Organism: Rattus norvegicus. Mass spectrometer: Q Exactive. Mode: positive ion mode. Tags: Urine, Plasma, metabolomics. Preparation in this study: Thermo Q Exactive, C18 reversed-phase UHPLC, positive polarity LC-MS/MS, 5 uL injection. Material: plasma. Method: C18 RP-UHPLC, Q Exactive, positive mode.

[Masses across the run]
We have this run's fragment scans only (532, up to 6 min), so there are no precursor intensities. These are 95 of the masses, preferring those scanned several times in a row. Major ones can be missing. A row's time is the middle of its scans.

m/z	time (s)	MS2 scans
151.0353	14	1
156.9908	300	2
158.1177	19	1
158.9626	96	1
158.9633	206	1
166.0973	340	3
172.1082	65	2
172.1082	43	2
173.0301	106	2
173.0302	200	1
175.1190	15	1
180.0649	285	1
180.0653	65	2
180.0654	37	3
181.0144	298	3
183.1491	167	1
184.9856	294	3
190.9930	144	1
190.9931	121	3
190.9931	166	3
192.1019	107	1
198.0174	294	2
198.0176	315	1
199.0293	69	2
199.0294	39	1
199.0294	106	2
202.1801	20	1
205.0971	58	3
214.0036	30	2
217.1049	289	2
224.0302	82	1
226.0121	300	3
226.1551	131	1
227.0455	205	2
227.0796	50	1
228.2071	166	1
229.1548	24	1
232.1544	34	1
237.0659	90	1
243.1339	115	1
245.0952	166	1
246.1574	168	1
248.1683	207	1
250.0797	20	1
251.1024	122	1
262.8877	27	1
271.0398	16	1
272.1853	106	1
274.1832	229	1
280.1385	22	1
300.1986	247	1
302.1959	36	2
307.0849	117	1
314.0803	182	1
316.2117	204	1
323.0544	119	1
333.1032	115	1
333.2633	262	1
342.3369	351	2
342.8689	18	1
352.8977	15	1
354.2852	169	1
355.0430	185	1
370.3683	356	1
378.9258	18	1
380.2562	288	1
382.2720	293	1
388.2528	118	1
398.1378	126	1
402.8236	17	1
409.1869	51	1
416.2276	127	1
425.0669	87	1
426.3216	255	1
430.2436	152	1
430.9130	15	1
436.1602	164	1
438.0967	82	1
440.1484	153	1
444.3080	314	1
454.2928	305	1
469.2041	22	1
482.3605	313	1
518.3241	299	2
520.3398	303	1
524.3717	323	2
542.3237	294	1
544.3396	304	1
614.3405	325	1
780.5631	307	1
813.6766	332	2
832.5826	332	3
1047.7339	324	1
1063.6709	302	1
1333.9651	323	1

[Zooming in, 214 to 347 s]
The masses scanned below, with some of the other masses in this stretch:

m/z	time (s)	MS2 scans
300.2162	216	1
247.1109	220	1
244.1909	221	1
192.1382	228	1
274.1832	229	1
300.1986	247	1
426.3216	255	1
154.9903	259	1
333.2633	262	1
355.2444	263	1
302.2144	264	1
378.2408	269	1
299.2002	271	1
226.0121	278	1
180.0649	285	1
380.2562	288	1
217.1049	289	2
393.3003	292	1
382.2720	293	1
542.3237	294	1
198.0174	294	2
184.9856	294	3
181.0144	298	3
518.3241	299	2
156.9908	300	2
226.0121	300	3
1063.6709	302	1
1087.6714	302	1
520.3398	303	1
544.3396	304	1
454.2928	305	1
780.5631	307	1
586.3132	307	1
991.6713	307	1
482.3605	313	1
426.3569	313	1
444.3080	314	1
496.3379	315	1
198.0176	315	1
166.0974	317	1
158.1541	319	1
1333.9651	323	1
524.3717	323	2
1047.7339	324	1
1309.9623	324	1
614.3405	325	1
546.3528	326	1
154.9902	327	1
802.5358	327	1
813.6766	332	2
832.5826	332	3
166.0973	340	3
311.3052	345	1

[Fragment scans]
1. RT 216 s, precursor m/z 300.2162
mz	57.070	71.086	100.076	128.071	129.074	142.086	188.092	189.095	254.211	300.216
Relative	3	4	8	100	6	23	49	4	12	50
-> C16H30NO4+; most likely C16H29NO4 as [M+H]+. No structure assigned. (p = 0.99). Likely class: Carboxylic acids and derivatives.
Candidates for C16H29NO4 [M+H]+, with the chance of each: 4-(2-ethylhexoxy)-4-oxo-2-pyrrolidin-1-ylbutanoic acid, CCCCC(CC)COC(=O)CC(C(=O)O)N1CCCC1 (22%); CCCCC(CC)COC(=O)CCN1CCCC1C(=O)O (in silico) (8%); none of these (70%)
Annotated peaks: 71.086 C5H11+; 100.076 C5H10NO+; 128.071 C6H10NO2+; 142.086 C7H12NO2+; 188.092 C8H14NO4+; 254.211 C15H28NO2+ loss of CH2O2; 300.216 precursor

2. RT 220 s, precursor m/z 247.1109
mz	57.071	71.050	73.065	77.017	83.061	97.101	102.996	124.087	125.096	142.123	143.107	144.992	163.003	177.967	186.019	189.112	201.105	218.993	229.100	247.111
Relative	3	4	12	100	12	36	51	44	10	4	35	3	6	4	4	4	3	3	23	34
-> Precursor loses H2O to 229.100. By mass alone: 143.107 C8H15O2+, 125.096 C8H13O+, 97.101 C7H13+, 83.061 C4H7N2+, 73.065 C4H9O+. No confident formula. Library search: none.

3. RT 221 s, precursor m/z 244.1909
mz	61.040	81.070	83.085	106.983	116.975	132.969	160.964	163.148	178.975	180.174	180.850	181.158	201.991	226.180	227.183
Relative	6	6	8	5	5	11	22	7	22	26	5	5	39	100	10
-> C13H26NO3+; most likely C13H25NO3 as [M+H]+. No structure assigned. (p = 0.88).
Annotated peaks: 81.070 C6H9+; 83.085 C6H11+; 163.148 C12H19+; 180.174 C12H22N+ loss of CH2O2 + H2O; 181.158 C12H21O+ loss of CH5NO2; 226.180 C13H24NO2+ loss of H2O

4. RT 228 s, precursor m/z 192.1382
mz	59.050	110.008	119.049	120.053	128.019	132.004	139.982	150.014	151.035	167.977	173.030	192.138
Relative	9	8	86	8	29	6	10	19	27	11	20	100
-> The ion is C12H18NO+.

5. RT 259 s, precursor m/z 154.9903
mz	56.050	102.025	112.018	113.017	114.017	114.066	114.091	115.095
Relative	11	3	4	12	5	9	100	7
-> No confident formula. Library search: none.

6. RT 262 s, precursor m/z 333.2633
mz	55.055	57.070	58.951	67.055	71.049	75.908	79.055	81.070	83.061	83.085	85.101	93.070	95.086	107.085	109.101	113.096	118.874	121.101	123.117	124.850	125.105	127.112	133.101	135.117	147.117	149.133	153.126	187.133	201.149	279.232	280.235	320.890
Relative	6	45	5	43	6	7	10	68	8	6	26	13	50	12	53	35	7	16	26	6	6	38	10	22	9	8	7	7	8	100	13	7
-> C18H37O5+; most likely C18H36O5 as [M+H]+. No structure assigned. (p = 0.94).
Candidates for C18H36O5 [M+H]+, with the chance of each: 9,11,12-trihydroxyoctadecanoic acid, CCCCCCC(O)C(O)CC(O)CCCCCCCC(=O)O (9%); 10,11,12-trihydroxyoctadecanoic acid, CCCCCCC(O)C(O)C(O)CCCCCCCCC(=O)O (6%); 9,10,12-trihydroxyoctadecanoic acid, CCCCCCC(O)CC(O)C(O)CCCCCCCC(=O)O (5%); none of these (80%)
Annotated peaks: 55.055 C4H7+; 57.070 C4H9+; 67.055 C5H7+; 71.049 C4H7O+; 79.055 C6H7+; 81.070 C6H9+; 83.085 C6H11+; 85.101 C6H13+; 93.070 C7H9+; 95.086 C7H11+; 107.085 C8H11+; 109.101 C8H13+; 113.096 C7H13O+; 121.101 C9H13+; 123.117 C9H15+; 127.112 C8H15O+; 133.101 C10H13+; 135.117 C10H15+; 147.117 C11H15+; 149.133 C11H17+; 187.133 C10H19O3+; 201.149 C11H21O3+; 279.232 C18H31O2+ loss of 3 H2O

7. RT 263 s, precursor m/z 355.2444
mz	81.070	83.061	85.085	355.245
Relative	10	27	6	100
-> Appears at about the same time as scan 6, and together they fit one molecule, C18H36O5, as [M+H]+ there and [M+Na]+ here. That would make the ion C18H36NaO5+.

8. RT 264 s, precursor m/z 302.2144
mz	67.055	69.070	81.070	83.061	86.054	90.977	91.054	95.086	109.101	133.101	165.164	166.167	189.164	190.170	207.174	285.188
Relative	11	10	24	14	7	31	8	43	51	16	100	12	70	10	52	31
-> Tentative composition C16H32NO2S+. A better scan would help confirm this. (p = 0.79).
Annotated peaks: 67.055 C5H7+; 69.070 C5H9+; 81.070 C6H9+; 91.054 C7H7+; 95.086 C7H11+; 109.101 C8H13+; 133.101 C10H13+; 165.164 C12H21+; 189.164 C14H21+; 207.174 C14H23O+; 285.188 C16H29O2S+ loss of NH3

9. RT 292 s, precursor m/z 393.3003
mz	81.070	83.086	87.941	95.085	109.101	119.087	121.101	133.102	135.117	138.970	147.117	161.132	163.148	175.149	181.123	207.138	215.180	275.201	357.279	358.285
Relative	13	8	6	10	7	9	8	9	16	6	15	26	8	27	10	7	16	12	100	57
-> [M+H]+ of C24H40O4; probably Hyodeoxycholic acid, CC(CCC(=O)O)C1CCC2C3CC(O)C4CC(O)CCC4(C)C3CCC12C or a near isomer. (p = 0.82).
Candidates for C24H40O4 [M+H]+, with the chance of each: Hyodeoxycholic acid, CC(CCC(=O)O)C1CCC2C3CC(O)C4CC(O)CCC4(C)C3CCC12C (44%); CC(CCC(=O)O)C1CCC2C3CCC4CC(O)CCC4(C)C3C(O)CC12C (8%); Deoxycholic acid, CC(CCC(=O)O)C1CCC2C3CCC4CC(O)CCC4(C)C3CC(O)C12C (6%); ChenoDeoxyCholic acid, CC(CCC(=O)O)C1CCC2C3C(O)CC4CC(O)CCC4(C)C3CCC12C (6%); CC(CCC(=O)O)C1CCC2C3CCC4(O)CC(O)CCC4(C)C3CCC12C (5%); none of these (31%)
Annotated peaks: 81.070 C6H9+; 83.086 C6H11+; 95.085 C7H11+; 109.101 C8H13+; 119.087 C9H11+; 121.101 C9H13+; 133.102 C10H13+; 135.117 C10H15+; 147.117 C11H15+; 161.132 C12H17+; 163.148 C12H19+; 175.149 C13H19+; 181.123 C11H17O2+; 207.138 C13H19O2+; 215.180 C16H23+; 275.201 C18H27O2+; 357.279 C24H37O2+ loss of 2 H2O

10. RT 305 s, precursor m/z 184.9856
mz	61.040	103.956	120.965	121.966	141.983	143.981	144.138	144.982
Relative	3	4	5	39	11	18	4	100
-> Reads as inorganic or metal-containing ion. (p = 0.80)

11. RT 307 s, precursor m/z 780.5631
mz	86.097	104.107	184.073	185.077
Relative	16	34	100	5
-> By mass alone: 104.107 C5H14NO+, 86.097 C5H12N+. No confident formula. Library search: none.

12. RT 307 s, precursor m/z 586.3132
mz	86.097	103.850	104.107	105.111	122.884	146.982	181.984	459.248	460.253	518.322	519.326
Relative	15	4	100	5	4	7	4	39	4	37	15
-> By mass alone: 104.107 C5H14NO+, 86.097 C5H12N+. No confident formula. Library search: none.

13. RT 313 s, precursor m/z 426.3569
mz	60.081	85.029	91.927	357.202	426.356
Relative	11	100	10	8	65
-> Tentative composition C25H48NO4+. (p = 0.88).
Annotated peaks: 60.081 C3H10N+; 85.029 C4H5O2+; 426.356 precursor

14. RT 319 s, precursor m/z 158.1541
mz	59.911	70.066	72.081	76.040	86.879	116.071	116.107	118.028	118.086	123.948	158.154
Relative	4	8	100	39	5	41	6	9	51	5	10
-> C9H20NO+; most likely C9H19NO as [M+H]+. No structure assigned. Much of the strong signal is not assigned to this ion.

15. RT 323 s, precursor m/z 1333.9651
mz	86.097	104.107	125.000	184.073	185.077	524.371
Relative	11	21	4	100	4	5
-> By mass alone: 104.107 C5H14NO+, 86.097 C5H12N+. No confident formula. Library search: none.

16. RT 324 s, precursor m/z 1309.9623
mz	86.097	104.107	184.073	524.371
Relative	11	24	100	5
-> By mass alone: 104.107 C5H14NO+, 86.097 C5H12N+. No confident formula. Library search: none.

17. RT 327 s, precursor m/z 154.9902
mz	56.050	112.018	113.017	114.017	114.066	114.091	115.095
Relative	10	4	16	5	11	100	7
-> No confident formula. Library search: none.

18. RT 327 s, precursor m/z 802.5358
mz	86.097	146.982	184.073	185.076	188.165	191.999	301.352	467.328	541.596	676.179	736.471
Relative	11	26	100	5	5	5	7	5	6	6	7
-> Likely the lipid PC 38:7;O (C46H78NO9P, [M+H-H2O]+). (p = 0.72).
Annotated peaks: 86.097 C5H12N+; 184.073 C5H15NO4P+; 188.165 C10H22NO2+; 467.328 C27H48O4P+; 736.471 C44H67NO6P+

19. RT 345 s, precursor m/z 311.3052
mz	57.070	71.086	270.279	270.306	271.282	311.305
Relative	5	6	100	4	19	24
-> Tentative composition C19H39N2O+. A better scan would help confirm this. (p = 0.69).
Annotated peaks: 57.070 C4H9+; 71.086 C5H11+; 270.279 C17H36NO+ loss of C2H3N; 311.305 precursor

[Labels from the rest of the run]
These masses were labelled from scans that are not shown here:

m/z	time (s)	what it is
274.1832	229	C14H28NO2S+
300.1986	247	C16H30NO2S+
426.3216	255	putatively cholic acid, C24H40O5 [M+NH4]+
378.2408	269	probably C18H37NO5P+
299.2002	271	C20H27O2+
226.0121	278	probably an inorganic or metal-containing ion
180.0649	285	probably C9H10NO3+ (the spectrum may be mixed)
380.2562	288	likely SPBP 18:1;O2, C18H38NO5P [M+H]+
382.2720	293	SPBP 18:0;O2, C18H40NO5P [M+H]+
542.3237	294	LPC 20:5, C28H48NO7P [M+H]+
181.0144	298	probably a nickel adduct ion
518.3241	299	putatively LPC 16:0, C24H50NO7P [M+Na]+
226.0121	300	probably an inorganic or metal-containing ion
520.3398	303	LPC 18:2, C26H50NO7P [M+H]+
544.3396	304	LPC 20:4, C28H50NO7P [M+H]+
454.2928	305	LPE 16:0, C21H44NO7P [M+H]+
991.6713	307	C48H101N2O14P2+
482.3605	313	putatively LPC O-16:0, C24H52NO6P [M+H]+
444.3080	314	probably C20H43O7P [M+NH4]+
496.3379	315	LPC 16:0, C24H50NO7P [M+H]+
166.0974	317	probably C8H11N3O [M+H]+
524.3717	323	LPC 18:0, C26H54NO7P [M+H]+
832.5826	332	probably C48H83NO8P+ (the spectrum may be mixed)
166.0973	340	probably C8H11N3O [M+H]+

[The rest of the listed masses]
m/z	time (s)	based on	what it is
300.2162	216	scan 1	probably C16H29NO4 [M+H]+
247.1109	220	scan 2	no label
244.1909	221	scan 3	probably C13H25NO3 [M+H]+
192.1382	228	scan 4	probably C12H18NO+
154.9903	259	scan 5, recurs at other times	no label (perhaps background, or a peak's tail)
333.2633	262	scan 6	probably C18H36O5 [M+H]+
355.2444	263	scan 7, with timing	probably [M+Na]+ of the molecule that gives 333.2633 (C18H36O5)
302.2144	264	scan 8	tentatively C16H32NO2S+
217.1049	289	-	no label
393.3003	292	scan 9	likely Hyodeoxycholic acid or an isomer, C24H40O4 [M+H]+
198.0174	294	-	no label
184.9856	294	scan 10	probably an inorganic or metal-containing ion
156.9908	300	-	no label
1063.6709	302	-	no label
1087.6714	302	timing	probably [2M+H]+ of the molecule that gives 544.3396 (LPC 20:4)
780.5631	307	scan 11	no label
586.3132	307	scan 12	no label
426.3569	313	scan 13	tentatively C25H48NO4+
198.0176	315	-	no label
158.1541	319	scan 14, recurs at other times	probably C9H19NO [M+H]+ (the spectrum may be mixed) (perhaps background, or a peak's tail)
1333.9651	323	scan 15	no label
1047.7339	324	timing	probably [2M+H]+ of the molecule that gives 524.3717 (LPC 18:0)
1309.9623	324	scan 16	no label
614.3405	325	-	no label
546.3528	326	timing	probably [M+Na]+ of the molecule that gives 524.3717 (LPC 18:0)
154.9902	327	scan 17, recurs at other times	no label (perhaps background, or a peak's tail)
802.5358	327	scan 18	likely PC 38:7;O, C46H78NO9P [M+H-H2O]+
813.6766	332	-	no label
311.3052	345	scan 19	tentatively C19H39N2O+

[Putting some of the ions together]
- At 262 s, 2 masses probably come from one molecule, C18H36O5: 333.2633 [M+H]+ and 355.2444 [M+Na]+.
- At 304 s, 2 masses probably come from one molecule, LPC 20:4 (C28H50NO7P): 544.3396 [M+H]+ and 1087.6714 [2M+H]+.
- At 323 s, 3 masses probably come from one molecule, LPC 18:0 (C26H54NO7P): 524.3717 [M+H]+, 546.3528 [M+Na]+ and 1047.7339 [2M+H]+.